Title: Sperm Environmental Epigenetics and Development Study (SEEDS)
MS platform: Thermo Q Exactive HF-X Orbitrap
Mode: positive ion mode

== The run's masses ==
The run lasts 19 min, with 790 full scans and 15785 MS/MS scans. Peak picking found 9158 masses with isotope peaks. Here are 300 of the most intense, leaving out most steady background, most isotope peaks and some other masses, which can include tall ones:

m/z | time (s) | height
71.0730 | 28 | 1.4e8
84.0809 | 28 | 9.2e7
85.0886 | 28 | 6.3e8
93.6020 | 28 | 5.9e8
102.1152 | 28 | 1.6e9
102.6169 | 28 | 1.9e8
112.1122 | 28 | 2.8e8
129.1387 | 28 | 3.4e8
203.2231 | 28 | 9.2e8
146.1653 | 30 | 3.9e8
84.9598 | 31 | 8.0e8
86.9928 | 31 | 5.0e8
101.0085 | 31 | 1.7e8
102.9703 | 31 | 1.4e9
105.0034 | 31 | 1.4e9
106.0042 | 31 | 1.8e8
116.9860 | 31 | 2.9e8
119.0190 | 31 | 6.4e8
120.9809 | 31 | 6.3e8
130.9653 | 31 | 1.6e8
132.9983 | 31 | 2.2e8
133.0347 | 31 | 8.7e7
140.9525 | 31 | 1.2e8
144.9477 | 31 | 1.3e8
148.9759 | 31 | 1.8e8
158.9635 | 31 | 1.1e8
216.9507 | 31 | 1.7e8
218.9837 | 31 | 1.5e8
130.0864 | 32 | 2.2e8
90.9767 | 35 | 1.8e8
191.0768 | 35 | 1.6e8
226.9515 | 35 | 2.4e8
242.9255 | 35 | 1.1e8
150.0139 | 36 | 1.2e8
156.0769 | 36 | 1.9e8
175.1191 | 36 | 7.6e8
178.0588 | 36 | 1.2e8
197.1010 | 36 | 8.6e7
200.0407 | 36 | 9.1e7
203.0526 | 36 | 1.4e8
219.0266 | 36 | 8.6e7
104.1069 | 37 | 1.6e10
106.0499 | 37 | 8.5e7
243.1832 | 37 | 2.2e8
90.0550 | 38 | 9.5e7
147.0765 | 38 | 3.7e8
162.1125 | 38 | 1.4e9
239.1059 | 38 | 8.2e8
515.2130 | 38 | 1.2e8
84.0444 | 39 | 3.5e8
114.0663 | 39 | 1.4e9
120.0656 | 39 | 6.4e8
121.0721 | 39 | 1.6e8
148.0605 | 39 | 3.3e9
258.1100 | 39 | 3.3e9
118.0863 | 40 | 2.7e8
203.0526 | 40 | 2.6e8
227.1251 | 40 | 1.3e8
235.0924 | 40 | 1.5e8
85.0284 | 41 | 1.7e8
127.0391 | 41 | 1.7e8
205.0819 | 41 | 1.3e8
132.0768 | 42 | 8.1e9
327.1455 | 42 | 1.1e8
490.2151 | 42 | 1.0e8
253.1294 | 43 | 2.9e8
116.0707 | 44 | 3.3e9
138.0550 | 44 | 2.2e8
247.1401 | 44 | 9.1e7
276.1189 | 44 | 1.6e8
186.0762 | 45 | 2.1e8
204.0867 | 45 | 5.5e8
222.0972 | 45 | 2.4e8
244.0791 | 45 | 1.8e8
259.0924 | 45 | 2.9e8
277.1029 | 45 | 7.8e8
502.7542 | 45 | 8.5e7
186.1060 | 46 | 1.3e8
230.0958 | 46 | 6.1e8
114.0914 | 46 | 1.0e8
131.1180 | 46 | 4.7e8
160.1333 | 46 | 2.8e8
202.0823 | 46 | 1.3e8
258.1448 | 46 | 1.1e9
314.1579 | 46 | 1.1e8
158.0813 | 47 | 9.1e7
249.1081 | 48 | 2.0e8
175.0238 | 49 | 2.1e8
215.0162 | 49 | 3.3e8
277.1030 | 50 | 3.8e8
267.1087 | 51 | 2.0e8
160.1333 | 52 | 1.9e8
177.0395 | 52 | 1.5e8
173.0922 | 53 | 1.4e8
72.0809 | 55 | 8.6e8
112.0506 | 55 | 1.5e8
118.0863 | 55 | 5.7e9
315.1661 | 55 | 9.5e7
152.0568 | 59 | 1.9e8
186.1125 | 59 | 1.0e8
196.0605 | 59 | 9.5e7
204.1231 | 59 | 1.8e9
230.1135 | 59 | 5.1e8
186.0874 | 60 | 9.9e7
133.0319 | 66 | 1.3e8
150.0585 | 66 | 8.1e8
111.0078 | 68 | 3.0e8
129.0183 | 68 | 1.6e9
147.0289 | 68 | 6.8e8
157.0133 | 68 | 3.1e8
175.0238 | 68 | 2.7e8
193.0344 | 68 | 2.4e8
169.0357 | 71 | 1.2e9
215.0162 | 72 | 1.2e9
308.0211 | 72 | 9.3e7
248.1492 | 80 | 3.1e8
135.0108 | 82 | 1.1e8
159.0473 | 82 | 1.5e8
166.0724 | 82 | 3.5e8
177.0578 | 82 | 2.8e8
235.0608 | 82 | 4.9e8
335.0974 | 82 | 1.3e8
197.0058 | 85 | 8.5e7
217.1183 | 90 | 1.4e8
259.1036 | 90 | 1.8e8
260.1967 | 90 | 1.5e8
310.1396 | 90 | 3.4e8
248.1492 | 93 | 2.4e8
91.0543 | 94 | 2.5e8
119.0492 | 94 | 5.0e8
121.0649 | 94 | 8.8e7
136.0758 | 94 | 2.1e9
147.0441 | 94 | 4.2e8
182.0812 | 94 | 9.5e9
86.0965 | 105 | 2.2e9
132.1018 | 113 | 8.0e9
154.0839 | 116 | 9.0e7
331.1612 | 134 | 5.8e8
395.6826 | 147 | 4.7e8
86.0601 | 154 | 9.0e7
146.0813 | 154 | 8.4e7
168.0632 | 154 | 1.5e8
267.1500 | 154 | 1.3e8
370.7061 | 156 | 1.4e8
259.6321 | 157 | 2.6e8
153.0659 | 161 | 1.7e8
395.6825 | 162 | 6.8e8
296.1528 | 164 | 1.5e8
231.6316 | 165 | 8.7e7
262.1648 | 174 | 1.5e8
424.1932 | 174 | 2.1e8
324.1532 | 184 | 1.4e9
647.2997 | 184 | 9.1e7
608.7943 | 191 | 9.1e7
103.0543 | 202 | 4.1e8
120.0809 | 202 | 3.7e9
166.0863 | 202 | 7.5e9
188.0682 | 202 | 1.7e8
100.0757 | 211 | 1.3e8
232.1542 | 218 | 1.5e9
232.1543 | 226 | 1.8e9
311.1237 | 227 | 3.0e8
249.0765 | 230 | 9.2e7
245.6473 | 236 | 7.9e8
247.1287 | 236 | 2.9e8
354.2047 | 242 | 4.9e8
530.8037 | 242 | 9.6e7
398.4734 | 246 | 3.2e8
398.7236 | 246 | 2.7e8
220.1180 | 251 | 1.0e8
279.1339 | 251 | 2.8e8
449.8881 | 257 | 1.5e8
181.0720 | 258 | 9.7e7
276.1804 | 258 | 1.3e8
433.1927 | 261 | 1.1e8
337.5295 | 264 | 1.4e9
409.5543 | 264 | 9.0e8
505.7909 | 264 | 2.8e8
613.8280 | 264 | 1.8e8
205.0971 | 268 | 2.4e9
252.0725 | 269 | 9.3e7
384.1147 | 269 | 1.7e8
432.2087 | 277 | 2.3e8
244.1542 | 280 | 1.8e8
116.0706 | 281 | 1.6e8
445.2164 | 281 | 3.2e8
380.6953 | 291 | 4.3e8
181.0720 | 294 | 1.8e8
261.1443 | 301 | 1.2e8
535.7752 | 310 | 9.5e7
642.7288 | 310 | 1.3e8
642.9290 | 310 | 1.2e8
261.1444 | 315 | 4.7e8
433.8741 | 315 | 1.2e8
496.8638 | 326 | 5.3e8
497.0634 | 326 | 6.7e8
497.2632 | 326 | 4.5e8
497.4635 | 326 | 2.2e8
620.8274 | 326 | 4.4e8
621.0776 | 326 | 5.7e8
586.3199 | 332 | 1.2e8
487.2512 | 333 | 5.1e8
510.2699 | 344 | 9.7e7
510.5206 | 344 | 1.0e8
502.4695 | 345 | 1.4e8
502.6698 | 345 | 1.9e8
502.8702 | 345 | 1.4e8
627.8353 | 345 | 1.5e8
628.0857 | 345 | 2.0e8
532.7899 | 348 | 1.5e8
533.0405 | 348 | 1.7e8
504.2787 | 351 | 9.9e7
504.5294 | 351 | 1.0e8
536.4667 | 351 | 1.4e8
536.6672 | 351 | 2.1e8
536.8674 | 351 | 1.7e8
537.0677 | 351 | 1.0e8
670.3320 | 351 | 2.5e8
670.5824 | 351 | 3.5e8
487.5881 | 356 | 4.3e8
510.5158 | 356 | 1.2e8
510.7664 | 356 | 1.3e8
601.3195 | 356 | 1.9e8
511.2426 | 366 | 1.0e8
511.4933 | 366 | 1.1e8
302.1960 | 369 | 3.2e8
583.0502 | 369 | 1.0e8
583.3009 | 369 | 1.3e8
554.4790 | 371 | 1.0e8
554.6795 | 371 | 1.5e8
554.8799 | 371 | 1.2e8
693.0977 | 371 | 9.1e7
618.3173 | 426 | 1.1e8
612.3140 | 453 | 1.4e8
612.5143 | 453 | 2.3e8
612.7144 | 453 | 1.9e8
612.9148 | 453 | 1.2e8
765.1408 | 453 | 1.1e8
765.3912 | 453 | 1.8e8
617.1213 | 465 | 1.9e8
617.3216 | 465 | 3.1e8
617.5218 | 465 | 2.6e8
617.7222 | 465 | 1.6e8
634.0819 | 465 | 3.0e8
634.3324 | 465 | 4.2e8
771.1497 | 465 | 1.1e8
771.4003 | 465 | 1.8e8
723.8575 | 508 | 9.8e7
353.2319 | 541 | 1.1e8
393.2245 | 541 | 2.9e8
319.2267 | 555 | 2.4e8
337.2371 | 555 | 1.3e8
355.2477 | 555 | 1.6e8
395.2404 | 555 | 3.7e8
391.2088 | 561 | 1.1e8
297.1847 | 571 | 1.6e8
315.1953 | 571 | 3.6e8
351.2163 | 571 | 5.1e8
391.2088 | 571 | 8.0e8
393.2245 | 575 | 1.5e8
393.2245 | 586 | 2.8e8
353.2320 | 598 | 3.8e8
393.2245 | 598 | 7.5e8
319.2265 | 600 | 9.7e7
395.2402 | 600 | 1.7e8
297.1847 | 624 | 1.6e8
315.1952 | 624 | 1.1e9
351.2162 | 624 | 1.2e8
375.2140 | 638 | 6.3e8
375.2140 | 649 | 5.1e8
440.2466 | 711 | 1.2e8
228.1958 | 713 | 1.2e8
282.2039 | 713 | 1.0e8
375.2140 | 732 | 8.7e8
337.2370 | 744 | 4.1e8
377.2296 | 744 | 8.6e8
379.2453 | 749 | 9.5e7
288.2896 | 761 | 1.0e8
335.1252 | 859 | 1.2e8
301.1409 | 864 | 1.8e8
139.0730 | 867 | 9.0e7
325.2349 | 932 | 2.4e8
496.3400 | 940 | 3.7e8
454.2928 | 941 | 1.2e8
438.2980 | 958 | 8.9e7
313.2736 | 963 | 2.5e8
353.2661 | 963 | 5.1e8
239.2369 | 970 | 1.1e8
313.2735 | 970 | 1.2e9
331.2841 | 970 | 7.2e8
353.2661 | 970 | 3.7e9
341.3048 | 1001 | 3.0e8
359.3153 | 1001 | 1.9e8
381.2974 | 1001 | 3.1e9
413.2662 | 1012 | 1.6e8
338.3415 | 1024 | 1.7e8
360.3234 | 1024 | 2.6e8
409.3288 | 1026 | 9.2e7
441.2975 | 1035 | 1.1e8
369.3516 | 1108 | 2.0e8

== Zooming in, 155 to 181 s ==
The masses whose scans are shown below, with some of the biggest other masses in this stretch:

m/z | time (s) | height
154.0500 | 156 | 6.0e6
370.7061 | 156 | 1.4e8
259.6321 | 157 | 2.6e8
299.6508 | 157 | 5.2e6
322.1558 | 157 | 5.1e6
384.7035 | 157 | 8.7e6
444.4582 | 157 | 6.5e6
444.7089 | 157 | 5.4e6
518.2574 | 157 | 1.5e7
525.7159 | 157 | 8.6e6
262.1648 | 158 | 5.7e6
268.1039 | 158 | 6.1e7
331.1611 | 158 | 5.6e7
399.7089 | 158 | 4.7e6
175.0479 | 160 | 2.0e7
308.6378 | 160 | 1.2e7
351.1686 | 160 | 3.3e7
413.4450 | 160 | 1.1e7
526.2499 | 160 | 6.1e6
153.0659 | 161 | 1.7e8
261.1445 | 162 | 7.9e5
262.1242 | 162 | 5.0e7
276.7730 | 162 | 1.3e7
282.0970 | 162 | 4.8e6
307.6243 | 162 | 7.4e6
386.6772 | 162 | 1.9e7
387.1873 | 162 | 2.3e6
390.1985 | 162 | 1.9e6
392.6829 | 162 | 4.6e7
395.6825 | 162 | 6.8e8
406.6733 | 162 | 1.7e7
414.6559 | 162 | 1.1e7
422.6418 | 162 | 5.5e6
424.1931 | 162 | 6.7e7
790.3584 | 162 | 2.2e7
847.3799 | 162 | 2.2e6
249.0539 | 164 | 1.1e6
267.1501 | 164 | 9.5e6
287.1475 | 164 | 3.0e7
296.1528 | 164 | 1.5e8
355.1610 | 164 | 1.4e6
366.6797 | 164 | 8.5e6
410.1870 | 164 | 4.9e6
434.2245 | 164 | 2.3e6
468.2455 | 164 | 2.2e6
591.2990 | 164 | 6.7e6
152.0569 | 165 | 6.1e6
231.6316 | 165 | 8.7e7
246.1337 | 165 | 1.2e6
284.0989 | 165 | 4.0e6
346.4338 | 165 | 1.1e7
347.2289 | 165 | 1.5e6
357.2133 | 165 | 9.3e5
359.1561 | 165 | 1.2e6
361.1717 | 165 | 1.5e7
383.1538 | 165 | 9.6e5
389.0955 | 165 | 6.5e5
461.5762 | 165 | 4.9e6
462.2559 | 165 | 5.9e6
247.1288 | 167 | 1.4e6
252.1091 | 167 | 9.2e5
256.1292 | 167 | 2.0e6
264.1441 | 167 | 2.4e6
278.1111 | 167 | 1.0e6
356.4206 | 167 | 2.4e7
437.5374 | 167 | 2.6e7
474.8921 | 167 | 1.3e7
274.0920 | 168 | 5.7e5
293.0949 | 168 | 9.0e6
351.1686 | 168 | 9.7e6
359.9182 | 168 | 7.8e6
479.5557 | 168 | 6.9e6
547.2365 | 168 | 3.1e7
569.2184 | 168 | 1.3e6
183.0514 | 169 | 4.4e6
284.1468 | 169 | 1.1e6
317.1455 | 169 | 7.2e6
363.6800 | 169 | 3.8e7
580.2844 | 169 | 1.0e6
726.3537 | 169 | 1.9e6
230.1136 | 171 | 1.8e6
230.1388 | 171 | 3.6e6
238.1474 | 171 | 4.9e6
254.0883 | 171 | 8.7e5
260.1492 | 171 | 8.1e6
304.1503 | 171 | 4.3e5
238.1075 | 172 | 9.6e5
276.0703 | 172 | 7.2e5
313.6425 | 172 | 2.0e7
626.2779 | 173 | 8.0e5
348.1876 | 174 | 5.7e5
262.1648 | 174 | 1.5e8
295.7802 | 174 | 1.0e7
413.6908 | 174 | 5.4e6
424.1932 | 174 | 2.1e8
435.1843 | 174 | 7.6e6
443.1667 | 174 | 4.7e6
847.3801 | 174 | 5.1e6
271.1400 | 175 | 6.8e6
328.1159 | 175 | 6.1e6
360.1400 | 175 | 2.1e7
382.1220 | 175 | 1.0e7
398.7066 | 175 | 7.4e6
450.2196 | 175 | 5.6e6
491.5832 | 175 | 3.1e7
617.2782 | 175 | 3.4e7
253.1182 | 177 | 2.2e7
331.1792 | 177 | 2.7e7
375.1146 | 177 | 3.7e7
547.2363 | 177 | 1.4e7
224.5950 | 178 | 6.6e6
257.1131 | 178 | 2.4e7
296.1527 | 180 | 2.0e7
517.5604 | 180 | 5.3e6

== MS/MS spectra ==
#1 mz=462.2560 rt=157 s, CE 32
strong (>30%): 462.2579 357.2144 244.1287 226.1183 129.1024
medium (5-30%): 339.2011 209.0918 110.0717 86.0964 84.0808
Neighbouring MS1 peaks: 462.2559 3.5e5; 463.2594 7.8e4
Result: Ion C19H36N5O8+, likely [M+H]+ of C19H35N5O8; structure open. Likely class: Polypeptides.
Peaks: 84.0808 C5H10N+; 86.0964 C5H12N+; 110.0717 C5H8N3+; 129.1024 C6H13N2O+; 209.0918 C10H13N2O3+; 226.1183 C10H16N3O3+; 244.1287 C10H18N3O4+; 339.2011 C15H31O8+ (loss of C4H5N5); 357.2144 C16H29N4O5+ (loss of C3H7NO3); 462.2579 C19H36N5O8+ precursor
Possible structures for C19H35N5O8 [M+H]+ (probability): 0.15 CCC(C)C(NC(=O)C(CCCCN)NC(=O)C(N)CC(=O)O)C(=O)NC(CO)C(=O)O (in silico); 0.03 CC(C)CC(NC(=O)C(CCCCN)NC(=O)C(N)CC(=O)O)C(=O)NC(CO)C(=O)O (in silico); 0.82 something else

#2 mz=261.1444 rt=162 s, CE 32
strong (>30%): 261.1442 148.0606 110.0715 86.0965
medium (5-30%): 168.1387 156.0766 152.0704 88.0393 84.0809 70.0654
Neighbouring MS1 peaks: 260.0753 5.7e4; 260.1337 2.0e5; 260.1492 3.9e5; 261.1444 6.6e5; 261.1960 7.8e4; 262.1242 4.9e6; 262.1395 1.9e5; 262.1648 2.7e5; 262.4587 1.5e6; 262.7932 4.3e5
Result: Best ion formula, uncertain: C11H21N2O5+. Possibly formed in the source.
Peaks: 70.0654 C4H8N+ (loss of C7H13NO5); 84.0809 C5H10N+ (loss of C6H11NO5); 86.0965 C5H12N+ (loss of C6H9NO5); 88.0393 C3H6NO2+ (loss of C8H15NO3); 148.0606 C5H10NO4+ (loss of C6H11NO); 152.0704 C8H10NO2+; 168.1387 C10H18NO+ (loss of CH3NO4); 261.1442 C11H21N2O5+ precursor

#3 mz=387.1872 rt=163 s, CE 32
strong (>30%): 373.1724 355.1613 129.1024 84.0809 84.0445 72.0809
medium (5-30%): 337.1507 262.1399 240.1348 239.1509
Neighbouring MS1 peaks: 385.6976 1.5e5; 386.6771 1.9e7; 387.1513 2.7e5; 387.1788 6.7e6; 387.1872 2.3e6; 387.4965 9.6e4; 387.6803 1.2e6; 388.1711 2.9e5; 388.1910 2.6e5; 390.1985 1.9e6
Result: Ion formula C16H27N4O7+; adduct and structure open.
Peaks: 72.0809 C4H10N+; 84.0445 C4H6NO+; 84.0809 C5H10N+; 129.1024 C6H13N2O+; 239.1509 C11H19N4O2+ (loss of C5H8O5); 240.1348 C11H18N3O3+ (loss of C5H9NO4); 262.1399 C10H20N3O5+ (loss of C6H7NO2); 337.1507 C15H21N4O5+; 355.1613 C15H23N4O6+ (loss of CH4O); 373.1724 C15H25N4O7+ (loss of CH2)

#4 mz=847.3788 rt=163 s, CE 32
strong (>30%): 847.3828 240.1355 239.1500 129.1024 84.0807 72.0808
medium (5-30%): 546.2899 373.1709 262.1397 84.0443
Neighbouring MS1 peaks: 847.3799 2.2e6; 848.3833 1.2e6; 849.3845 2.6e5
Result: Ion C33H55N10O16+, likely [M+H]+ of C33H54N10O16; structure open. Likely class: Carboxylic acids and derivatives.
Peaks: 72.0808 C4H10N+; 84.0443 C4H6NO+; 84.0807 C5H10N+; 129.1024 C6H13N2O+; 240.1355 C13H20O4+•; 262.1397 C10H20N3O5+; 847.3828 C33H55N10O16+ precursor

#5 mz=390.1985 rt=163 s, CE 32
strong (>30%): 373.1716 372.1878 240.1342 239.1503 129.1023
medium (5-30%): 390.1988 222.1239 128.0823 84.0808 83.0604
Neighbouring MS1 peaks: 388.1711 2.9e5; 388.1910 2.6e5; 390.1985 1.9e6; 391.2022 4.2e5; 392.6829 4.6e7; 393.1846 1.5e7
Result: Ion C15H28N5O7+, likely [M+H]+ of C15H27N5O7; structure open. Likely class: Polypeptides.
Peaks: 83.0604 C4H7N2+; 84.0808 C5H10N+; 128.0823 C5H10N3O+; 129.1023 C6H13N2O+; 222.1239 C11H16N3O2+ (loss of C4H12N2O5); 239.1503 C11H19N4O2+ (loss of C4H9NO5); 240.1342 C11H18N3O3+ (loss of C4H10N2O4); 372.1878 C15H26N5O6+ (loss of H2O); 373.1716 C15H25N4O7+ (loss of NH3); 390.1988 C15H28N5O7+ precursor
Possible structures for C15H27N5O7 [M+H]+ (probability): 0.48 Gln-Lys-Asp, NCCCCC(NC(=O)C(N)CCC(N)=O)C(=O)NC(CC(=O)O)C(=O)O; 0.52 something else

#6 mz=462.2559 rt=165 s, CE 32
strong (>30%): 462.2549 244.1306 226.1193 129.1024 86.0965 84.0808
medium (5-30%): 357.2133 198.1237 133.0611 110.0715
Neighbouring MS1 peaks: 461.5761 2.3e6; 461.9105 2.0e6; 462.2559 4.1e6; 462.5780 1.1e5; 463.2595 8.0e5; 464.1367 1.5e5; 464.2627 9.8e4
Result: Ion C19H36N5O8+, likely [M+H]+ of C19H35N5O8; structure open. Likely class: Polypeptides.
Peaks: 84.0808 C5H10N+; 86.0965 C5H12N+; 110.0715 C5H8N3+; 129.1024 C6H13N2O+; 133.0611 C4H9N2O3+; 198.1237 C9H16N3O2+; 226.1193 C10H16N3O3+; 357.2133 C16H29N4O5+ (loss of C3H7NO3); 462.2549 C19H36N5O8+ precursor
Possible structures for C19H35N5O8 [M+H]+ (probability): 0.15 CCC(C)C(NC(=O)C(CCCCN)NC(=O)C(N)CC(=O)O)C(=O)NC(CO)C(=O)O (in silico); 0.03 CC(C)CC(NC(=O)C(CCCCN)NC(=O)C(N)CC(=O)O)C(=O)NC(CO)C(=O)O (in silico); 0.82 something else

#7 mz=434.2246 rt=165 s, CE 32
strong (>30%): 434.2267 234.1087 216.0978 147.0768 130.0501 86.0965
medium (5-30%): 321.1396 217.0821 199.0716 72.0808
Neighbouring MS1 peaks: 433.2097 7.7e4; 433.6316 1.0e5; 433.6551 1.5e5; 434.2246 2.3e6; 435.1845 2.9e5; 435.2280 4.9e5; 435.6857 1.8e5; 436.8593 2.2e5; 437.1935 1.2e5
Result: Ion C17H32N5O8+, likely [M+H]+ of C17H31N5O8; structure open. Likely class: Polypeptides.
Peaks: 72.0808 C4H10N+; 86.0965 C5H12N+; 130.0501 C5H8NO3+; 147.0768 C5H11N2O3+; 199.0716 C8H11N2O4+; 216.0978 C8H14N3O4+; 217.0821 C8H13N2O5+; 234.1087 C8H16N3O5+; 321.1396 C11H21N4O7+ (loss of C6H11NO); 434.2267 C17H32N5O8+ precursor
Possible structures for C17H31N5O8 [M+H]+ (probability): 0.08 CCC(C)C(NC(=O)C(N)CO)C(=O)NC(CO)C(=O)NC(CCC(N)=O)C(=O)O (in silico); 0.07 CC(C)CC(NC(=O)C(N)CO)C(=O)NC(CO)C(=O)NC(CCC(N)=O)C(=O)O (in silico); 0.85 something else

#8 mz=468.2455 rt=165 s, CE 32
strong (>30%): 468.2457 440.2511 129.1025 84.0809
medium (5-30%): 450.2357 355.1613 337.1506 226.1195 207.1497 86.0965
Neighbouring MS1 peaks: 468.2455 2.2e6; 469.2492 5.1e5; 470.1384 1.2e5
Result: Ion formula C21H34N5O7+; adduct and structure open.
Peaks: 84.0809 C5H10N+; 86.0965 C5H12N+; 129.1025 C6H13N2O+; 207.1497 C12H19N2O+; 226.1195 C10H16N3O3+; 337.1506 C15H21N4O5+ (loss of C6H13NO2); 355.1613 C15H23N4O6+ (loss of C6H11NO); 440.2511 C20H34N5O6+ (loss of CO); 450.2357 C21H32N5O6+ (loss of H2O); 468.2457 C21H34N5O7+ precursor

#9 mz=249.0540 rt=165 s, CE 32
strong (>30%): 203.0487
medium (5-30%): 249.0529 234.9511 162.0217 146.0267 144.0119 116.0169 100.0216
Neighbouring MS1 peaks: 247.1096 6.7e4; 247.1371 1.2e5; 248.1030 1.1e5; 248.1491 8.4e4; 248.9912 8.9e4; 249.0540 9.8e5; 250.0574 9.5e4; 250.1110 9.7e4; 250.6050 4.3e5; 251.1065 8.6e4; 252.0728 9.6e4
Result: Ion C8H13N2O5S+, likely [M+H]+ of C8H12N2O5S; structure open. Likely class: Carboxylic acids and derivatives.
Peaks: 100.0216 C4H6NS+ (loss of C4H7NO5); 116.0169 C4H6NOS+ (loss of C4H7NO4); 144.0119 C5H6NO2S+ (loss of C3H7NO3); 146.0267 C5H8NO2S+ (loss of C3H5NO3); 162.0217 C5H8NO3S+ (loss of C3H5NO2); 203.0487 C7H11N2O3S+ (loss of CH2O2); 249.0529 C8H13N2O5S+ precursor
Possible structures for C8H12N2O5S [M+H]+ (probability): 0.17 CC1(C(=O)O)NC(C(=O)NCC(=O)O)CS1 (in silico); 0.03 O=C(O)CNC(=O)C1CSCC(C(=O)O)N1 (in silico); 0.80 something else

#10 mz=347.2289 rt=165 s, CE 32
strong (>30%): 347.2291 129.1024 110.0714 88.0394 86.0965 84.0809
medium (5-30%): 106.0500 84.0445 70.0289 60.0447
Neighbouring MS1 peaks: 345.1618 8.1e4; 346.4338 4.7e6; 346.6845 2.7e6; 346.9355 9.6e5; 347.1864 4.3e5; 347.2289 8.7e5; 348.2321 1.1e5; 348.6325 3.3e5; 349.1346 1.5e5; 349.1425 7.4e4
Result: Tentatively Lys-Ser-Leu, CC(C)CC(NC(=O)C(CO)NC(=O)C(N)CCCCN)C(=O)O or a related isomer (C15H30N4O5, [M+H]+). Likely class: Polypeptides. The spectrum may be mixed.
Peaks: 60.0447 C2H6NO+; 70.0289 C3H4NO+; 84.0445 C4H6NO+; 84.0809 C5H10N+; 86.0965 C5H12N+; 88.0394 C3H6NO2+; 106.0500 C3H8NO3+; 110.0714 C5H8N3+; 129.1024 C6H13N2O+; 347.2291 C15H31N4O5+ precursor

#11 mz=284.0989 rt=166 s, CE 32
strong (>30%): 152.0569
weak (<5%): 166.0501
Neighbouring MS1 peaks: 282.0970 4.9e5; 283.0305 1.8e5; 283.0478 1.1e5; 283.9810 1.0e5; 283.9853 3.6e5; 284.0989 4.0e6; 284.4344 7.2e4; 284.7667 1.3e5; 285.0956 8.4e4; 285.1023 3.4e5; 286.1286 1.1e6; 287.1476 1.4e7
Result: Tentatively Guanosine, Nc1nc2c(ncn2C2OC(CO)C(O)C2O)c(=O)[nH]1 or a related isomer (C10H13N5O5, [M+H]+).
Peaks: 152.0569 C5H6N5O+ (loss of C5H8O4); 166.0501 C8H8NO3+ (loss of C2H6N4O2)
Possible structures for C10H13N5O5 [M+H]+ (probability): 0.36 Guanosine, Nc1nc2c(ncn2C2OC(CO)C(O)C2O)c(=O)[nH]1; 0.08 Crotonoside, Nc1nc(O)nc2c1ncn2C1OC(CO)C(O)C1O; 0.04 Nc1[nH]c(=O)nc2c1ncn2C1(O)C(O)COC1CO; 0.52 something else

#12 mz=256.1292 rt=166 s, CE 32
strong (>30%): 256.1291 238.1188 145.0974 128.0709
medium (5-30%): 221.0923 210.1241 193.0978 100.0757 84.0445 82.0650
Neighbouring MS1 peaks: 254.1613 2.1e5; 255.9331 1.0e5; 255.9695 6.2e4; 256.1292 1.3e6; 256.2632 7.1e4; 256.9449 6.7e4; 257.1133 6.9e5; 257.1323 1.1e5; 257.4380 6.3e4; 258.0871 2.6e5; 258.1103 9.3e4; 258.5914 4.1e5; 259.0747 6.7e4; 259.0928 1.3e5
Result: Ion formula C11H18N3O4+; adduct and structure open. Likely class: Carboxylic acids and derivatives.
Peaks: 82.0650 C5H8N+ (loss of C6H10N2O4); 84.0445 C4H6NO+ (loss of C7H12N2O3); 100.0757 C5H10NO+ (loss of C6H8N2O3); 128.0709 C6H10NO2+ (loss of C5H8N2O2); 145.0974 C6H13N2O2+ (loss of C5H5NO2); 193.0978 C10H13N2O2+ (loss of CH5NO2); 210.1241 C10H16N3O2+ (loss of CH2O2); 221.0923 C11H13N2O3+ (loss of H2O + NH3); 238.1188 C11H16N3O3+ (loss of H2O); 256.1291 C11H18N3O4+ precursor

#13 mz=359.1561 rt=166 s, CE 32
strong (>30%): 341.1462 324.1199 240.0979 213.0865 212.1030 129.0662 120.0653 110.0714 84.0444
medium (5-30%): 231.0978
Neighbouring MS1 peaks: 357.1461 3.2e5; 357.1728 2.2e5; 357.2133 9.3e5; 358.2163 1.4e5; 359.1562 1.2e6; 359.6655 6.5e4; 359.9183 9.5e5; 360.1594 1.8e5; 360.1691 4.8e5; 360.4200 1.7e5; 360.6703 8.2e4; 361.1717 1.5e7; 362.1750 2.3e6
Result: Ion C14H23N4O7+, likely [M+H]+ of C14H22N4O7; structure open.
Peaks: 84.0444 C4H6NO+; 110.0714 C5H8N3+; 120.0653 C4H10NO3+; 129.0662 C5H9N2O2+; 212.1030 C9H14N3O3+ (loss of C5H9NO4); 213.0865 C9H13N2O4+ (loss of C5H10N2O3); 231.0978 C9H15N2O5+ (loss of C5H8N2O2); 240.0979 C10H14N3O4+ (loss of C4H9NO3); 324.1199 C14H18N3O6+ (loss of H2O + NH3); 341.1462 C14H21N4O6+ (loss of H2O)

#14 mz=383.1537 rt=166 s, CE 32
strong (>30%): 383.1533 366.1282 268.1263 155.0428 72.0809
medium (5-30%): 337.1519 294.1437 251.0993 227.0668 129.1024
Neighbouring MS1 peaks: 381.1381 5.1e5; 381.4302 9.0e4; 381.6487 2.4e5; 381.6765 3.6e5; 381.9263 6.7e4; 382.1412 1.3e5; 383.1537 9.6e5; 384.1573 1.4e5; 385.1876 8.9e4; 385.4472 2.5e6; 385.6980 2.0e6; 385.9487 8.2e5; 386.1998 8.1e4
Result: Ion C14H24N4NaO7+, likely [M+Na]+ of C14H24N4O7; structure open.
Peaks: 72.0809 C4H10N+; 129.1024 C6H13N2O+; 155.0428 C4H8N2NaO3+; 227.0668 C9H11N2O5+ (loss of C5H13N2NaO2); 251.0993 C7H15N4O6+ (loss of C7H9NaO); 268.1263 C10H19N3NaO4+ (loss of C4H5NO3); 294.1437 C12H21N3NaO4+ (loss of C2H3NO3); 366.1282 C14H21N3NaO7+ (loss of NH3); 383.1533 C14H24N4NaO7+ precursor

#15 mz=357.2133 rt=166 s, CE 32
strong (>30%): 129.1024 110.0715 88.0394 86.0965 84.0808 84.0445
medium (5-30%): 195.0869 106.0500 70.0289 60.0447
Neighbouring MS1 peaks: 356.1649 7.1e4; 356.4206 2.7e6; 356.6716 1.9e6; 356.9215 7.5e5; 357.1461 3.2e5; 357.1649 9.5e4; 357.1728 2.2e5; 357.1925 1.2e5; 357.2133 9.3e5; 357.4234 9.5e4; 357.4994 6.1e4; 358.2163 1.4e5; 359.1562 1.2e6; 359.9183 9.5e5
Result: Appears at about the same time as scan 1, whose fragments include this mass, so it may be a piece formed before the scan. Without that clue: Best ion formula, uncertain: C16H29N4O5+. The spectrum may be mixed.
Peaks: 60.0447 C2H6NO+; 70.0289 C3H4NO+; 84.0445 C4H6NO+; 84.0808 C5H10N+; 86.0965 C5H12N+; 88.0394 C3H6NO2+; 106.0500 C3H8NO3+; 110.0715 C5H8N3+; 129.1024 C6H13N2O+; 195.0869 C8H11N4O2+ (loss of C8H18O3)

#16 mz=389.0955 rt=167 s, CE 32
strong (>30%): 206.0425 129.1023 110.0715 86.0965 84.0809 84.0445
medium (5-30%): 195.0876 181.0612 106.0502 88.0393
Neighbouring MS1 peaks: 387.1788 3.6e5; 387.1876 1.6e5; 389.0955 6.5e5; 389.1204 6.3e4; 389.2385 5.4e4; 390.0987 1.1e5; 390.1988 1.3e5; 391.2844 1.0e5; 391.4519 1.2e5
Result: Small ions: 129.1023 C6H13N2O+, 110.0715 C5H8N3+, 106.0502 C3H8NO3+, 88.0393 C3H6NO2+, 86.0965 C5H12N+, 84.0809 C5H10N+, 84.0445 C4H6NO+. Possible markers: 110.0715 (histidine immonium), 86.0965 (leucine or isoleucine immonium), 84.0809 (lysine or pipecolate immonium).

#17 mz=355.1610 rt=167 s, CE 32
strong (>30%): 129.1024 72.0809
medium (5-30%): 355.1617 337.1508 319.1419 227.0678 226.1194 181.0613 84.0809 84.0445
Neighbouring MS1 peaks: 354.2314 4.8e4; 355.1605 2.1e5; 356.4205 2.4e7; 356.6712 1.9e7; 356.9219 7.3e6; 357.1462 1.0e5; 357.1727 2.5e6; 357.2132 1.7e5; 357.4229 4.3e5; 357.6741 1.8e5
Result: Appears at about the same time as scan 8, which has this ion among its fragments, so it may be a piece broken off in the ion source. Going by this scan only: Ion C15H23N4O6+, likely [M+H]+ of C15H22N4O6; structure open.
Peaks: 72.0809 C4H10N+; 84.0445 C4H6NO+; 84.0809 C5H10N+; 129.1024 C6H13N2O+; 181.0613 C8H9N2O3+ (loss of C7H14N2O3); 226.1194 C10H16N3O3+ (loss of C5H7NO3); 337.1508 C15H21N4O5+ (loss of H2O); 355.1617 C15H23N4O6+ precursor

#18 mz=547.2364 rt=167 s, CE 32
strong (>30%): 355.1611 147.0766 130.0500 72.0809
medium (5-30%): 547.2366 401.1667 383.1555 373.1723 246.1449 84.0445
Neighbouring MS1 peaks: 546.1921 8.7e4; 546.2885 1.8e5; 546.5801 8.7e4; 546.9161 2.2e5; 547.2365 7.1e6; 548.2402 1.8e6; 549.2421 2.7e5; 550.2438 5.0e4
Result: Ion C21H35N6O11+, likely [M+H]+ of C21H34N6O11; structure open. Likely class: Polypeptides.
Peaks: 72.0809 C4H10N+; 84.0445 C4H6NO+; 130.0500 C5H8NO3+; 147.0766 C5H11N2O3+; 246.1449 C10H20N3O4+; 373.1723 C15H25N4O7+ (loss of C6H10N2O4); 401.1667 C16H25N4O8+ (loss of C5H10N2O3); 547.2366 C21H35N6O11+ precursor
Possible structures for C21H34N6O11 [M+H]+ (probability): 0.13 CC(C)C(NC(=O)CNC(=O)C(CC(=O)O)NC(=O)C(N)CCC(=O)O)C(=O)NC(CCC(N)=O)C(=O)O (in silico); 0.87 something else

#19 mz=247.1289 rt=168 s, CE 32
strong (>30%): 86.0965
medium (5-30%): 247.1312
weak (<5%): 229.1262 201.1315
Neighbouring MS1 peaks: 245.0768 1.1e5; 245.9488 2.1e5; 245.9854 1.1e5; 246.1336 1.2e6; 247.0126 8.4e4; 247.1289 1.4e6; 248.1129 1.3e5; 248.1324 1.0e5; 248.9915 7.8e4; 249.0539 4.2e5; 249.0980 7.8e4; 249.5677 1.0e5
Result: Best ion formula, uncertain: C10H19N2O5+.
Peaks: 86.0965 C5H12N+ (loss of C5H7NO5); 247.1312 C10H19N2O5+ precursor
Possible structures for C10H18N2O5 [M+H]+ (probability): 0.42 Ile-Asp, CCC(C)C(N)C(=O)NC(CC(=O)O)C(=O)O; 0.05 Leu-Asp, CC(C)CC(N)C(=O)NC(CC(=O)O)C(=O)O; 0.53 something else

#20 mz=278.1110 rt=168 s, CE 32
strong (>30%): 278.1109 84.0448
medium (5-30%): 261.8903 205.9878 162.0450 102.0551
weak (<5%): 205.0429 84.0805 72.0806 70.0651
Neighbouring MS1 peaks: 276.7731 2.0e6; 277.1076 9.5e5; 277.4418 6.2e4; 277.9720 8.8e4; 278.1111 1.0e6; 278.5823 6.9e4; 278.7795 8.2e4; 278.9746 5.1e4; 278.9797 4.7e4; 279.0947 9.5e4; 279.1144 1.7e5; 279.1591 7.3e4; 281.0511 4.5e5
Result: Ion formula C11H17N3NaO4+; adduct and structure open. This ion alone may not settle the call.
Peaks: 70.0651 C4H8N+; 72.0806 C4H10N+; 84.0448 C4H6NO+ (loss of C7H11N2NaO3); 84.0805 C5H10N+ (loss of C6H7N2NaO4); 102.0551 C4H8NO2+ (loss of C7H9N2NaO2); 278.1109 C11H17N3NaO4+ precursor

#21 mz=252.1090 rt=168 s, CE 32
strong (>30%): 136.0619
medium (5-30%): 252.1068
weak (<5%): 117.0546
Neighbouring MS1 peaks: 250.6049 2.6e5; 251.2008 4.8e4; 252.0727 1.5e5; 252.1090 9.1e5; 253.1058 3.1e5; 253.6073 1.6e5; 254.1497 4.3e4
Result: [M+H]+ of C10H13N5O3; best candidate, uncertain: Deoxyadenosine, Nc1ncnc2c1ncn2C1CC(O)C(CO)O1.
Peaks: 117.0546 C5H9O3+ (loss of C5H5N5); 136.0619 C5H6N5+ (loss of C5H8O3); 252.1068 C10H14N5O3+ precursor
Possible structures for C10H13N5O3 [M+H]+ (probability): 0.56 Deoxyadenosine, Nc1ncnc2c1ncn2C1CC(O)C(CO)O1; 0.05 5'-deoxyadenosine, CC1OC(n2cnc3c(N)ncnc32)C(O)C1O; 0.39 something else

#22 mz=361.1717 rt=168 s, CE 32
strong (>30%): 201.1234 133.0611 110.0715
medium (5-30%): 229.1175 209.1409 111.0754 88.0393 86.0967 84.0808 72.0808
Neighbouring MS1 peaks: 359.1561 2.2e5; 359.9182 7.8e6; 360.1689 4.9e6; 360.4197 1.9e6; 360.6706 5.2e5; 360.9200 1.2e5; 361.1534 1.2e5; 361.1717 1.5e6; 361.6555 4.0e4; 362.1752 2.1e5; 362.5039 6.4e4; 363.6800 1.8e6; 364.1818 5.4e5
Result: Comes out with scan 14, and the two masses fit one molecule, C14H24N4O7, as [M+Na]+ there and [M+H]+ here. Tentatively Asn-Leu-Asp, CC(C)CC(NC(=O)C(N)CC(N)=O)C(=O)NC(CC(=O)O)C(=O)O or a related isomer (C14H24N4O7, [M+H]+).
Peaks: 72.0808 C4H10N+; 84.0808 C5H10N+; 86.0967 C5H12N+; 88.0393 C3H6NO2+; 110.0715 C5H8N3+; 133.0611 C4H9N2O3+; 201.1234 C9H17N2O3+ (loss of C5H8N2O4); 209.1409 C12H19NO2+•; 229.1175 C10H17N2O4+ (loss of C4H8N2O3)

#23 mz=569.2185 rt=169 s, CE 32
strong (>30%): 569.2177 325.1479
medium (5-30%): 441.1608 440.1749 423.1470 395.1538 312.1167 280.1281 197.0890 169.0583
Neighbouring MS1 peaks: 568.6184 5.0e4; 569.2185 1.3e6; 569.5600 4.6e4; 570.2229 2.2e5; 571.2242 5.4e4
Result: Appears at about the same time as scan 18, and together they fit one molecule, C21H34N6O11, as [M+H]+ there and [M+Na]+ here. That would make the ion C21H34N6NaO11+.
Peaks: 169.0583 C5H10N2NaO3+; 312.1167 C11H19N3NaO6+; 423.1470 C13H23N6O10+ (loss of C8H11NaO); 440.1749 C16H27N5NaO8+ (loss of C5H7NO3); 569.2177 C21H34N6NaO11+ precursor

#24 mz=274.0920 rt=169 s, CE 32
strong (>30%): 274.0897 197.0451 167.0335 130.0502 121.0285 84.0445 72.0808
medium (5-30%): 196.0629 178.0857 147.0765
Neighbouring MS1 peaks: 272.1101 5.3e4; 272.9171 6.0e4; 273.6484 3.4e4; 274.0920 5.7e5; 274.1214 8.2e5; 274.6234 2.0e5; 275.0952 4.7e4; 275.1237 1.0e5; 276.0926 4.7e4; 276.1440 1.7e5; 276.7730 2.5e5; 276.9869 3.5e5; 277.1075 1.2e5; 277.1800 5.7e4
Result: Comes out with scan 21, and together they fit one molecule, C10H13N5O3, as [M+H]+ there and [M+Na]+ here. From this scan alone: Ion formula C11H16NO7+; adduct and structure open. Likely class: Carboxylic acids and derivatives.
Peaks: 72.0808 C4H10N+; 84.0445 C4H6NO+ (loss of C7H10O6); 121.0285 C7H5O2+ (loss of C4H11NO5); 130.0502 C5H8NO3+ (loss of C6H8O4); 167.0335 C8H7O4+ (loss of C3H9NO3); 178.0857 C10H12NO2+ (loss of CH4O5); 197.0451 C9H9O5+ (loss of C2H7NO2); 274.0897 C11H16NO7+ precursor
Possible structures for C11H17NO8 [M+H-H2O]+ (probability): 0.22 5-N-Acetyl-2-deoxy-2,3-didehydro-neuraminic acid, CC(=O)NC1C(O)C=C(C(=O)O)OC1C(O)C(O)CO; 0.78 something else

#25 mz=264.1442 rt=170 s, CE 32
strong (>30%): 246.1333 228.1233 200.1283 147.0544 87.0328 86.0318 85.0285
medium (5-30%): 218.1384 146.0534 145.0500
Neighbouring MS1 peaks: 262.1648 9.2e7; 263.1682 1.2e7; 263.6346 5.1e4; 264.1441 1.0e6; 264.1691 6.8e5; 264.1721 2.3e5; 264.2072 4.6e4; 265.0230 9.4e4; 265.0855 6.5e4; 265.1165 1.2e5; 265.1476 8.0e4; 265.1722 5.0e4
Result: Ion C11H22NO6+, likely [M+H]+ of C11H21NO6; structure open. Likely class: Carboxylic acids and derivatives. A better scan would help confirm this. The spectrum may be mixed.
Peaks: 85.0285 C4H5O2+ (loss of C7H17NO4); 145.0500 C6H9O4+ (loss of C5H13NO2); 200.1283 C10H18NO3+ (loss of CH2O2 + H2O); 218.1384 C10H20NO4+ (loss of CH2O2); 228.1233 C11H18NO4+ (loss of 2 H2O); 246.1333 C11H20NO5+ (loss of H2O)
Possible structures for C11H21NO6 [M+H]+ (probability): 0.17 CC(C)CC(NCC(=O)C(O)C(O)CO)C(=O)O; 0.05 CC(C)CC(NCC1(O)OCC(O)C1O)C(=O)O (in silico); 0.78 something else

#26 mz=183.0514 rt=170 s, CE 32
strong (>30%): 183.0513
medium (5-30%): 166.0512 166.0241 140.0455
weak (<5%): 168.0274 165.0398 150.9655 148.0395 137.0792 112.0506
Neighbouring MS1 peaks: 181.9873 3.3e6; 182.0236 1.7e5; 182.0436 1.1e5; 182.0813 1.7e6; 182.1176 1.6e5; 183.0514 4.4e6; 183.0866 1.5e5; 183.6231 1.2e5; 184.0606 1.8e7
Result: Tentatively 7-Methyluric acid, Cn1c(=O)[nH]c2[nH]c(=O)[nH]c(=O)c21 or a related isomer (C6H6N4O3, [M+H]+). Likely class: Imidazopyrimidines.
Peaks: 112.0506 C4H6N3O+ (loss of C2HNO2); 140.0455 C5H6N3O2+ (loss of HNCO); 165.0398 C6H5N4O2+ (loss of H2O); 166.0241 C6H4N3O3+ (loss of NH3); 168.0274 C5H4N4O3+•; 183.0513 C6H7N4O3+ precursor
Possible structures for C6H6N4O3 [M+H]+ (probability): 0.42 7-Methyluric acid, Cn1c(=O)[nH]c2[nH]c(=O)[nH]c(=O)c21; 0.13 3-methyl-4,9-dihydropurine-2,6,8-trione, CN1C(=O)NC(=O)C2=NC(=O)NC21; 0.07 5-methyl-3,7-dihydropurine-2,6,8-trione, CC12NC(=O)N=C1NC(=O)NC2=O; 0.03 9-Methyluric acid, Cn1c(=O)[nH]c2c(=O)[nH]c(=O)[nH]c21; 0.35 something else

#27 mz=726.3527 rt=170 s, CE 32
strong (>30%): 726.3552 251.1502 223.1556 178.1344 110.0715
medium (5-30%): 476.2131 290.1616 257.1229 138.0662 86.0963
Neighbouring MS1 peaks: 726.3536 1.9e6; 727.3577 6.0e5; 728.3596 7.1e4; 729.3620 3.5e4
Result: Ion C29H48N11O11+, likely [M+H]+ of C29H47N11O11; structure open. Likely class: Polypeptides.
Peaks: 86.0963 C5H12N+; 110.0715 C5H8N3+; 138.0662 C6H8N3O+; 178.1344 C10H16N3+; 223.1556 C11H19N4O+; 251.1502 C12H19N4O2+; 290.1616 C14H20N5O2+; 726.3552 C29H48N11O11+ precursor
Possible structures for C29H47N11O11 [M+H]+ (probability): 0.11 CC(C)CC(NC(=O)C(N)Cc1cnc[nH]1)C(=O)NCC(=O)NCC(=O)NC(CO)C(=O)NC(CCC(N)=O)C(=O)NC(CCC(N)=O)C(=O)O (in silico); 0.89 something else

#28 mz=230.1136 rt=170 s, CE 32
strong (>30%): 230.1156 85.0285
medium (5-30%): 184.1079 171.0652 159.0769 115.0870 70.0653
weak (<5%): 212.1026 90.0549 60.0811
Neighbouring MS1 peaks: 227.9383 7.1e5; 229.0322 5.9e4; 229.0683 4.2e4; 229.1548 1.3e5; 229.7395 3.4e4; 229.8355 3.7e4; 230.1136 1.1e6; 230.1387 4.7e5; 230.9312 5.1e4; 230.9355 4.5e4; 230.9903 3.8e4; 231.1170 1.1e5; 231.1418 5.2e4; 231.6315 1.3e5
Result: Neutral losses: CH2O2 to 184.1079. Small ions: 159.0769 C6H11N2O3+, 115.0870 C5H11N2O+, 85.0285 C4H5O2+, 70.0653 C4H8N+, 60.0811 C3H10N+. Possible markers: 85.0285 (the acylcarnitine marker).

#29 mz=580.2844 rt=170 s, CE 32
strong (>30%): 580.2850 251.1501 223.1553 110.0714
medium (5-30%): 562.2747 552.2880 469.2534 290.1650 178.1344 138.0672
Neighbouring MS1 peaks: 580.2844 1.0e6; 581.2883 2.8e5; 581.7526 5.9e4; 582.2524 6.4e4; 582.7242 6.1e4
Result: Ion C24H38N9O8+, likely [M+H]+ of C24H37N9O8; structure open. Likely class: Carboxylic acids and derivatives.
Peaks: 110.0714 C5H8N3+; 138.0672 C6H8N3O+; 178.1344 C10H16N3+; 223.1553 C11H19N4O+; 290.1650 C19H20N3+; 552.2880 C23H38N9O7+ (loss of CO); 562.2747 C24H36N9O7+ (loss of H2O); 580.2850 C24H38N9O8+ precursor

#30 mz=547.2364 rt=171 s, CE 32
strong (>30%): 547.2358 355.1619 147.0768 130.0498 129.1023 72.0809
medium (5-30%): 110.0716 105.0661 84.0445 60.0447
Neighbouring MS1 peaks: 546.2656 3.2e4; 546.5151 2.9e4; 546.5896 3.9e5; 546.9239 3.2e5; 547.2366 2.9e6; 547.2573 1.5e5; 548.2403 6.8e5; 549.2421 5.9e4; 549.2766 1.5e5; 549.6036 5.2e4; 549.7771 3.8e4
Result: Ion C21H35N6O11+, likely [M+H]+ of C21H34N6O11; structure open. A better scan would help confirm this.
Peaks: 60.0447 C2H6NO+; 72.0809 C4H10N+; 84.0445 C4H6NO+; 105.0661 C3H9N2O2+; 110.0716 C5H8N3+; 129.1023 C6H13N2O+; 130.0498 C5H8NO3+; 147.0768 C5H11N2O3+; 355.1619 C15H23N4O6+ (loss of C6H12N2O5); 547.2358 C21H35N6O11+ precursor
Possible structures for C21H34N6O11 [M+H]+ (probability): 0.11 CC(C)C(NC(=O)CNC(=O)C(CC(=O)O)NC(=O)C(N)CCC(=O)O)C(=O)NC(CCC(N)=O)C(=O)O (in silico); 0.89 something else

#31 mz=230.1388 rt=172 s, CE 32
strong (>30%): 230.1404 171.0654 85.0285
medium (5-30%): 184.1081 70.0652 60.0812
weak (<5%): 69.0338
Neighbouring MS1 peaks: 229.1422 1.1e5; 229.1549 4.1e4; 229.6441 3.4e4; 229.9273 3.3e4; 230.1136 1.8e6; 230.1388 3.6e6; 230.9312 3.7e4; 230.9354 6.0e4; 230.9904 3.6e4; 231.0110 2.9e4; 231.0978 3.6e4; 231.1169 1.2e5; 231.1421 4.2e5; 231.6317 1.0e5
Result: [M+H]+ of CAR 4:1, C11H19NO4 (rule-based lipid annotation). Double-bond position and branching are not determined.
Peaks: 60.0812 C3H10N+ (loss of C8H10O4); 69.0338 C4H5O+ (loss of C7H15NO3); 70.0652 C4H8N+ (loss of C7H12O4); 85.0285 C4H5O2+ (loss of C7H15NO2); 171.0654 C8H11O4+ (loss of C3H9N); 230.1404 C11H20NO4+ precursor

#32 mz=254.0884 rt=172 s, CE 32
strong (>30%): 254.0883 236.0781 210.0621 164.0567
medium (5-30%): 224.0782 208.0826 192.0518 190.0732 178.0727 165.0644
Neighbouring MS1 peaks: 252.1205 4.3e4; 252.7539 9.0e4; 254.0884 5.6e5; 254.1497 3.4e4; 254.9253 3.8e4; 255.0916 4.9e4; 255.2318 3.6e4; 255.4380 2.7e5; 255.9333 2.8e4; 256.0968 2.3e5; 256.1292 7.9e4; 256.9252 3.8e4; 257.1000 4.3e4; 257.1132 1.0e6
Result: Ion C9H12N5O4+, likely [M+H]+ of C9H11N5O4; structure open.
Peaks: 164.0567 C6H6N5O+ (loss of C3H6O3); 165.0644 C6H7N5O+•; 178.0727 C7H8N5O+ (loss of C2H4O3); 190.0732 C8H8N5O+ (loss of CH2O2 + H2O); 192.0518 C7H6N5O2+ (loss of C2H6O2); 208.0826 C8H10N5O2+ (loss of CH2O2); 210.0621 C7H8N5O3+ (loss of C2H4O); 224.0782 C8H10N5O3+ (loss of CH2O); 236.0781 C9H10N5O3+ (loss of H2O); 254.0883 C9H12N5O4+ precursor
Possible structures for C9H11N5O4 [M+H]+ (probability): 0.36 Hydroxysepiapterin, Nc1nc(=O)c2c([nH]1)NCC(C(=O)C(O)CO)=N2; 0.03 2-amino-6-(1,1,2-trihydroxypropyl)-3H-pteridin-4-one, CC(O)C(O)(O)c1cnc2nc(N)[nH]c(=O)c2n1; 0.61 something else

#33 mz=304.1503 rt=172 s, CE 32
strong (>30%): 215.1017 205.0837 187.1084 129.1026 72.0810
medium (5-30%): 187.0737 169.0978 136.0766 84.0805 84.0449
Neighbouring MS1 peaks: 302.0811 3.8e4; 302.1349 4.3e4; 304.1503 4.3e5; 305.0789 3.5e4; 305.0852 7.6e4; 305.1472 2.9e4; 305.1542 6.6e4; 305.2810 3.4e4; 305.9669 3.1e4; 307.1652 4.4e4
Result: Ion C12H22N3O6+, likely [M+H]+ of C12H21N3O6; structure open.
Peaks: 72.0810 C4H10N+; 84.0449 C4H6NO+; 84.0805 C5H10N+; 129.1026 C6H13N2O+ (loss of C6H9NO5); 136.0766 C8H10NO+ (loss of C4H12N2O5); 169.0978 C8H13N2O2+ (loss of C4H9NO4); 187.0737 C10H9N3O+•; 187.1084 C8H15N2O3+ (loss of C4H7NO3)
Possible structures for C12H21N3O6 [M+H]+ (probability): 0.19 Val-Asp-Ala, CC(NC(=O)C(CC(=O)O)NC(=O)C(N)C(C)C)C(=O)O; 0.07 Val-Gly-Glu, CC(C)C(N)C(=O)NCC(=O)NC(CCC(=O)O)C(=O)O; 0.74 something else

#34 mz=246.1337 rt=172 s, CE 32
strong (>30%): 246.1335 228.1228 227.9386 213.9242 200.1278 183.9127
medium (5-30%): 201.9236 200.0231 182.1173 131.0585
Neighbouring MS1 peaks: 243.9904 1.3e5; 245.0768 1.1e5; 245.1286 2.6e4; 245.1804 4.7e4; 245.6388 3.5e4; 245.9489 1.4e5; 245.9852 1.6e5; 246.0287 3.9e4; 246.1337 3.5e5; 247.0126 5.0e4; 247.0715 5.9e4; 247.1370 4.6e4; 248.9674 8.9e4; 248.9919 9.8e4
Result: Elutes with scan 25, and together they fit one molecule, C11H21NO6, as [M+H]+ there and [M+H-H2O]+ here. So this ion is probably C11H20NO5+.

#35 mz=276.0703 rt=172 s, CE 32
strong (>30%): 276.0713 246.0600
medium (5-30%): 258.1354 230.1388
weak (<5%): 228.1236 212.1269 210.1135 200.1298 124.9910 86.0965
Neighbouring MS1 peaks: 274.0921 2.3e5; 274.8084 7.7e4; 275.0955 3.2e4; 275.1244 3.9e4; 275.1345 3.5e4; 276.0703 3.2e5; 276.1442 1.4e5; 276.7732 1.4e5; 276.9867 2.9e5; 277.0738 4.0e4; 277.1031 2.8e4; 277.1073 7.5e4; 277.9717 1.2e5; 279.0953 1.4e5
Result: Appears at about the same time as scan 32, and together they fit one molecule, C9H11N5O4, as [M+H]+ there and [M+Na]+ here. The ion is then C9H11N5NaO4+.
Peaks: 246.0600 C8H9N5NaO3+ (loss of CH2O); 276.0713 C9H11N5NaO4+ precursor

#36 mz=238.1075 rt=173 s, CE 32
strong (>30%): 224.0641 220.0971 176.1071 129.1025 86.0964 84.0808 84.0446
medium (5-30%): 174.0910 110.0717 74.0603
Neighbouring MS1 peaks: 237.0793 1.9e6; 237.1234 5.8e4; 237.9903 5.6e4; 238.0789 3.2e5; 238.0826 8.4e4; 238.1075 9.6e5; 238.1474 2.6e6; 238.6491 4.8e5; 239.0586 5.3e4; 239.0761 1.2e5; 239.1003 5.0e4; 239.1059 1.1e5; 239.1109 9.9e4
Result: Best ion formula, uncertain: C12H16NO4+. A better scan would help confirm this. The spectrum may be mixed.
Peaks: 74.0603 C3H8NO+ (loss of C9H8O3); 84.0446 C4H6NO+ (loss of C8H10O3); 84.0808 C5H10N+ (loss of C7H6O4); 86.0964 C5H12N+ (loss of C7H4O4); 174.0910 C11H12NO+ (loss of CH2O2 + H2O); 176.1071 C11H14NO+ (loss of CH2O3); 220.0971 C12H14NO3+ (loss of H2O)

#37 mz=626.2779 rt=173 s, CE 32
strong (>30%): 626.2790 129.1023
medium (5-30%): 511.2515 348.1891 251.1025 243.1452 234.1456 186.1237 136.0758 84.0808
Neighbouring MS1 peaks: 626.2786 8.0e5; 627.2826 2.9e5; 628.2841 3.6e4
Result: Best formula C32H37F2N5O6 as [M+H]+; not identified further.
Peaks: 84.0808 C5H10N+; 129.1023 C6H13N2O+; 136.0758 C8H10NO+; 186.1237 C8H16N3O2+; 234.1456 C9H20N3O4+; 243.1452 C10H19N4O3+; 251.1025 C12H15N2O4+; 626.2790 C32H38F2N5O6+ precursor

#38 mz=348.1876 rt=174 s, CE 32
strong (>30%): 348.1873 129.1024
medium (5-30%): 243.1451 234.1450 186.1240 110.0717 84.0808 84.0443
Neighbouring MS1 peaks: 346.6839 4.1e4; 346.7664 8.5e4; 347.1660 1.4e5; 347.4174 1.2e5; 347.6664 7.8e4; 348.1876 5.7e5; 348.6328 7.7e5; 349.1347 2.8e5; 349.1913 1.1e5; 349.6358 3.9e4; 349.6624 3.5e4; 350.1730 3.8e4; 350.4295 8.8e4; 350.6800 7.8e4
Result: Ion C13H26N5O6+, likely [M+H]+ of C13H25N5O6; structure open.
Peaks: 84.0443 C4H6NO+; 84.0808 C5H10N+; 110.0717 C5H8N3+; 129.1024 C6H13N2O+; 186.1240 C8H16N3O2+ (loss of C5H10N2O4); 234.1450 C9H20N3O4+ (loss of C4H6N2O2); 243.1451 C10H19N4O3+ (loss of C3H7NO3); 348.1873 C13H26N5O6+ precursor
Possible structures for C13H25N5O6 [M+H]+ (probability): 0.18 NCCCCC(N)C(=O)NCC(=O)NCC(=O)NC(CO)C(=O)O (in silico); 0.82 something else

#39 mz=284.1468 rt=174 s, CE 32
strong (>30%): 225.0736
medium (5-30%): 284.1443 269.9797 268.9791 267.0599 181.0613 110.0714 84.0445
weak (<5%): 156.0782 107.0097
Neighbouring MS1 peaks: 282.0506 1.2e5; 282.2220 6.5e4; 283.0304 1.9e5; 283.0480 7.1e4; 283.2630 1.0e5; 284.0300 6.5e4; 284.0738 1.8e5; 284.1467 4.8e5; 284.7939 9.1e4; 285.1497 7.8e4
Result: Ion C12H23NNaO5+, likely [M+Na]+ of C12H23NO5; structure open.
Peaks: 84.0445 C4H6NO+; 107.0097 C4H4NaO2+ (loss of C8H19NO3); 225.0736 C9H14NaO5+ (loss of C3H9N); 284.1443 C12H23NNaO5+ precursor

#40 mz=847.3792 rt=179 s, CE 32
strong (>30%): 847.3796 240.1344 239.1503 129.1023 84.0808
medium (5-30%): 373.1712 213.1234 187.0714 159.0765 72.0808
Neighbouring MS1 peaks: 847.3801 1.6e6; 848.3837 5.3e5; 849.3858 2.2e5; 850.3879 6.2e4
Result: Ion C33H55N10O16+, likely [M+H]+ of C33H54N10O16; structure open. Likely class: Carboxylic acids and derivatives.
Peaks: 72.0808 C4H10N+; 84.0808 C5H10N+; 129.1023 C6H13N2O+; 159.0765 C6H11N2O3+; 187.0714 C7H11N2O4+; 213.1234 C10H17N2O3+; 239.1503 C11H19N4O2+; 240.1344 C11H18N3O3+; 847.3796 C33H55N10O16+ precursor

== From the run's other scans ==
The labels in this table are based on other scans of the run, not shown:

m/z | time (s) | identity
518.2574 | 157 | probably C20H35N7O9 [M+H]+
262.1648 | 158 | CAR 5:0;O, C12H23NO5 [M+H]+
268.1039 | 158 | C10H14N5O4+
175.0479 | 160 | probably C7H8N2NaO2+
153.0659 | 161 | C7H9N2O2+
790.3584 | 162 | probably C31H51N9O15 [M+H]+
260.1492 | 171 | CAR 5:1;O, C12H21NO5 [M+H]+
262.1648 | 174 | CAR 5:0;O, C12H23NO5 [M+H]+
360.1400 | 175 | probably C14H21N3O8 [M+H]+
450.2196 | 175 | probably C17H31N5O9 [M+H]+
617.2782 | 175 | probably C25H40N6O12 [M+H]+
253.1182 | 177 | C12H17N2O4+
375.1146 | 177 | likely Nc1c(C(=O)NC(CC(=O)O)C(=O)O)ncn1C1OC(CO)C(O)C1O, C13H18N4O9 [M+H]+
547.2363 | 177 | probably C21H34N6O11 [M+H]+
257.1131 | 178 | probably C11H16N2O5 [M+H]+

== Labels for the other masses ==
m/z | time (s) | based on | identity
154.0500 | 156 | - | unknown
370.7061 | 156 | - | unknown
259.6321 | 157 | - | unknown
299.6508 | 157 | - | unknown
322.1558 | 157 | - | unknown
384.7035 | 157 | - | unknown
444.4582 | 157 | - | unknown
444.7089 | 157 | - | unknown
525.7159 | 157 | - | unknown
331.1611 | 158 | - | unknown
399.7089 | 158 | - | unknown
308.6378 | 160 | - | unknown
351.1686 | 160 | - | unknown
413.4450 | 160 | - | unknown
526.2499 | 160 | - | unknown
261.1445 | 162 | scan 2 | tentatively C11H21N2O5+
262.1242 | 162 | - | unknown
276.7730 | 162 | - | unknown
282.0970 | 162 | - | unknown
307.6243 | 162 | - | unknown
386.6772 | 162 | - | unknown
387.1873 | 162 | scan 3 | C16H27N4O7+
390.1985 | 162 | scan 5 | probably C15H27N5O7 [M+H]+
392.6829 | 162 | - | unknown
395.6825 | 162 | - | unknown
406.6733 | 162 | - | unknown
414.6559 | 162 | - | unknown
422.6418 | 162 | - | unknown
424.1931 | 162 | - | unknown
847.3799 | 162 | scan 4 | probably C33H54N10O16 [M+H]+
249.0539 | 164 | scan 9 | probably C8H12N2O5S [M+H]+
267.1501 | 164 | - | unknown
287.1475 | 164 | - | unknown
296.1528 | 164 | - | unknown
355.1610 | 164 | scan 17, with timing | C15H23N4O6+, probably an in-source fragment of the molecule that gives 468.2455 (C21H34N5O7+)
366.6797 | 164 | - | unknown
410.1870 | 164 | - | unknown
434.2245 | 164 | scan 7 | probably C17H31N5O8 [M+H]+
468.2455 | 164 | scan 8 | C21H34N5O7+
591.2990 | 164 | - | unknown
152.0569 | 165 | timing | probably an in-source fragment of the molecule that gives 284.0989 (tentatively Guanosine or an isomer)
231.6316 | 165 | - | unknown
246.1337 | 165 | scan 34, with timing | probably [M+H-H2O]+ of the molecule that gives 264.1441 (C11H21NO6)
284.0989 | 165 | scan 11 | tentatively Guanosine or an isomer, C10H13N5O5 [M+H]+
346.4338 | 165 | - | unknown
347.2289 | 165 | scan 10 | tentatively Lys-Ser-Leu or an isomer, C15H30N4O5 [M+H]+ (the spectrum may be mixed)
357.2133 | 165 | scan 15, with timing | C16H29N4O5+, probably an in-source fragment of the molecule that gives 462.2559 (C19H35N5O8)
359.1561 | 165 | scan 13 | probably C14H22N4O7 [M+H]+
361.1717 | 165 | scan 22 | tentatively Asn-Leu-Asp or an isomer, C14H24N4O7 [M+H]+
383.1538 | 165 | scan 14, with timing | probably [M+Na]+ of the molecule that gives 361.1717 (tentatively Asn-Leu-Asp or an isomer)
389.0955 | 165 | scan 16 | unknown
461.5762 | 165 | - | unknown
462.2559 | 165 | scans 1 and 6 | probably C19H35N5O8 [M+H]+
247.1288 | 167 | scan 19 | tentatively C10H19N2O5+
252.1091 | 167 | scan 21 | tentatively Deoxyadenosine, C10H13N5O3 [M+H]+
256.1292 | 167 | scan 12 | C11H18N3O4+
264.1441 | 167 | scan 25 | probably C11H21NO6 [M+H]+ (the spectrum may be mixed)
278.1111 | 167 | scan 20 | probably C11H17N3NaO4+
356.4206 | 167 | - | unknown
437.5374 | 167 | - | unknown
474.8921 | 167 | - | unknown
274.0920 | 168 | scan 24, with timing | C11H16NO7+, though it may just be [M+Na]+ of the molecule that gives 252.1091 (tentatively Deoxyadenosine)
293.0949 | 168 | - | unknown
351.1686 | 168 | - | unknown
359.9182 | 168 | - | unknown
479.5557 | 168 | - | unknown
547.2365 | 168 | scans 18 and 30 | probably C21H34N6O11 [M+H]+
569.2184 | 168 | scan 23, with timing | probably [M+Na]+ of the molecule that gives 547.2365 (C21H34N6O11)
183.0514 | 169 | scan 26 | tentatively 7-Methyluric acid or an isomer, C6H6N4O3 [M+H]+
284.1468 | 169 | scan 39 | probably C12H23NO5 [M+Na]+
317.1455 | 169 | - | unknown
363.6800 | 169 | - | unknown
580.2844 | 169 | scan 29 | probably C24H37N9O8 [M+H]+
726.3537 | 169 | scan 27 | probably C29H47N11O11 [M+H]+
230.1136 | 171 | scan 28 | unknown
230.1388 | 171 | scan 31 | CAR 4:1, C11H19NO4 [M+H]+
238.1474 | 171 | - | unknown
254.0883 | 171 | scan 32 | probably C9H11N5O4 [M+H]+
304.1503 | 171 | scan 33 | probably C12H21N3O6 [M+H]+
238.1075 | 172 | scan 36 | tentatively C12H16NO4+ (the spectrum may be mixed)
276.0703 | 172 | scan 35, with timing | probably [M+Na]+ of the molecule that gives 254.0883 (C9H11N5O4)
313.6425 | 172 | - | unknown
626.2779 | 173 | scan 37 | probably C32H37F2N5O6 [M+H]+
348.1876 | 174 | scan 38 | probably C13H25N5O6 [M+H]+
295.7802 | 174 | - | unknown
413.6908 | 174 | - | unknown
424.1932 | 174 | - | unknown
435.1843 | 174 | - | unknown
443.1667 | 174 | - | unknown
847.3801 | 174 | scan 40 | probably C33H54N10O16 [M+H]+
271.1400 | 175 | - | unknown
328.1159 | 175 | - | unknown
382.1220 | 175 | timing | probably [M+Na]+ of the molecule that gives 360.1400 (C14H21N3O8)
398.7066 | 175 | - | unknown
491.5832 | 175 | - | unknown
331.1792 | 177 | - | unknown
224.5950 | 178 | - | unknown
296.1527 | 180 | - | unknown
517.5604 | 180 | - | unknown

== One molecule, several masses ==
- At 165 s, 2 masses probably come from one molecule, tentatively Asn-Leu-Asp or an isomer (C14H24N4O7): 361.1717 [M+H]+ and 383.1538 [M+Na]+.
- At 165 s, 2 masses probably come from one molecule, tentatively Guanosine or an isomer (C10H13N5O5): 284.0989 [M+H]+ and 152.0569 fragment.
- At 165 s, 2 masses probably come from one molecule, C19H35N5O8: 462.2559 [M+H]+ and 357.2133 fragment.
- At 167 s, 2 masses probably come from one molecule, C11H21NO6: 264.1441 [M+H]+ and 246.1337 [M+H-H2O]+.
- At 168 s, 2 masses probably come from one molecule, C21H34N6O11: 547.2365 [M+H]+ and 569.2184 [M+Na]+.
- At 171 s, 2 masses probably come from one molecule, C9H11N5O4: 254.0883 [M+H]+ and 276.0703 [M+Na]+.
- At 175 s, 2 masses probably come from one molecule, C14H21N3O8: 360.1400 [M+H]+ and 382.1220 [M+Na]+.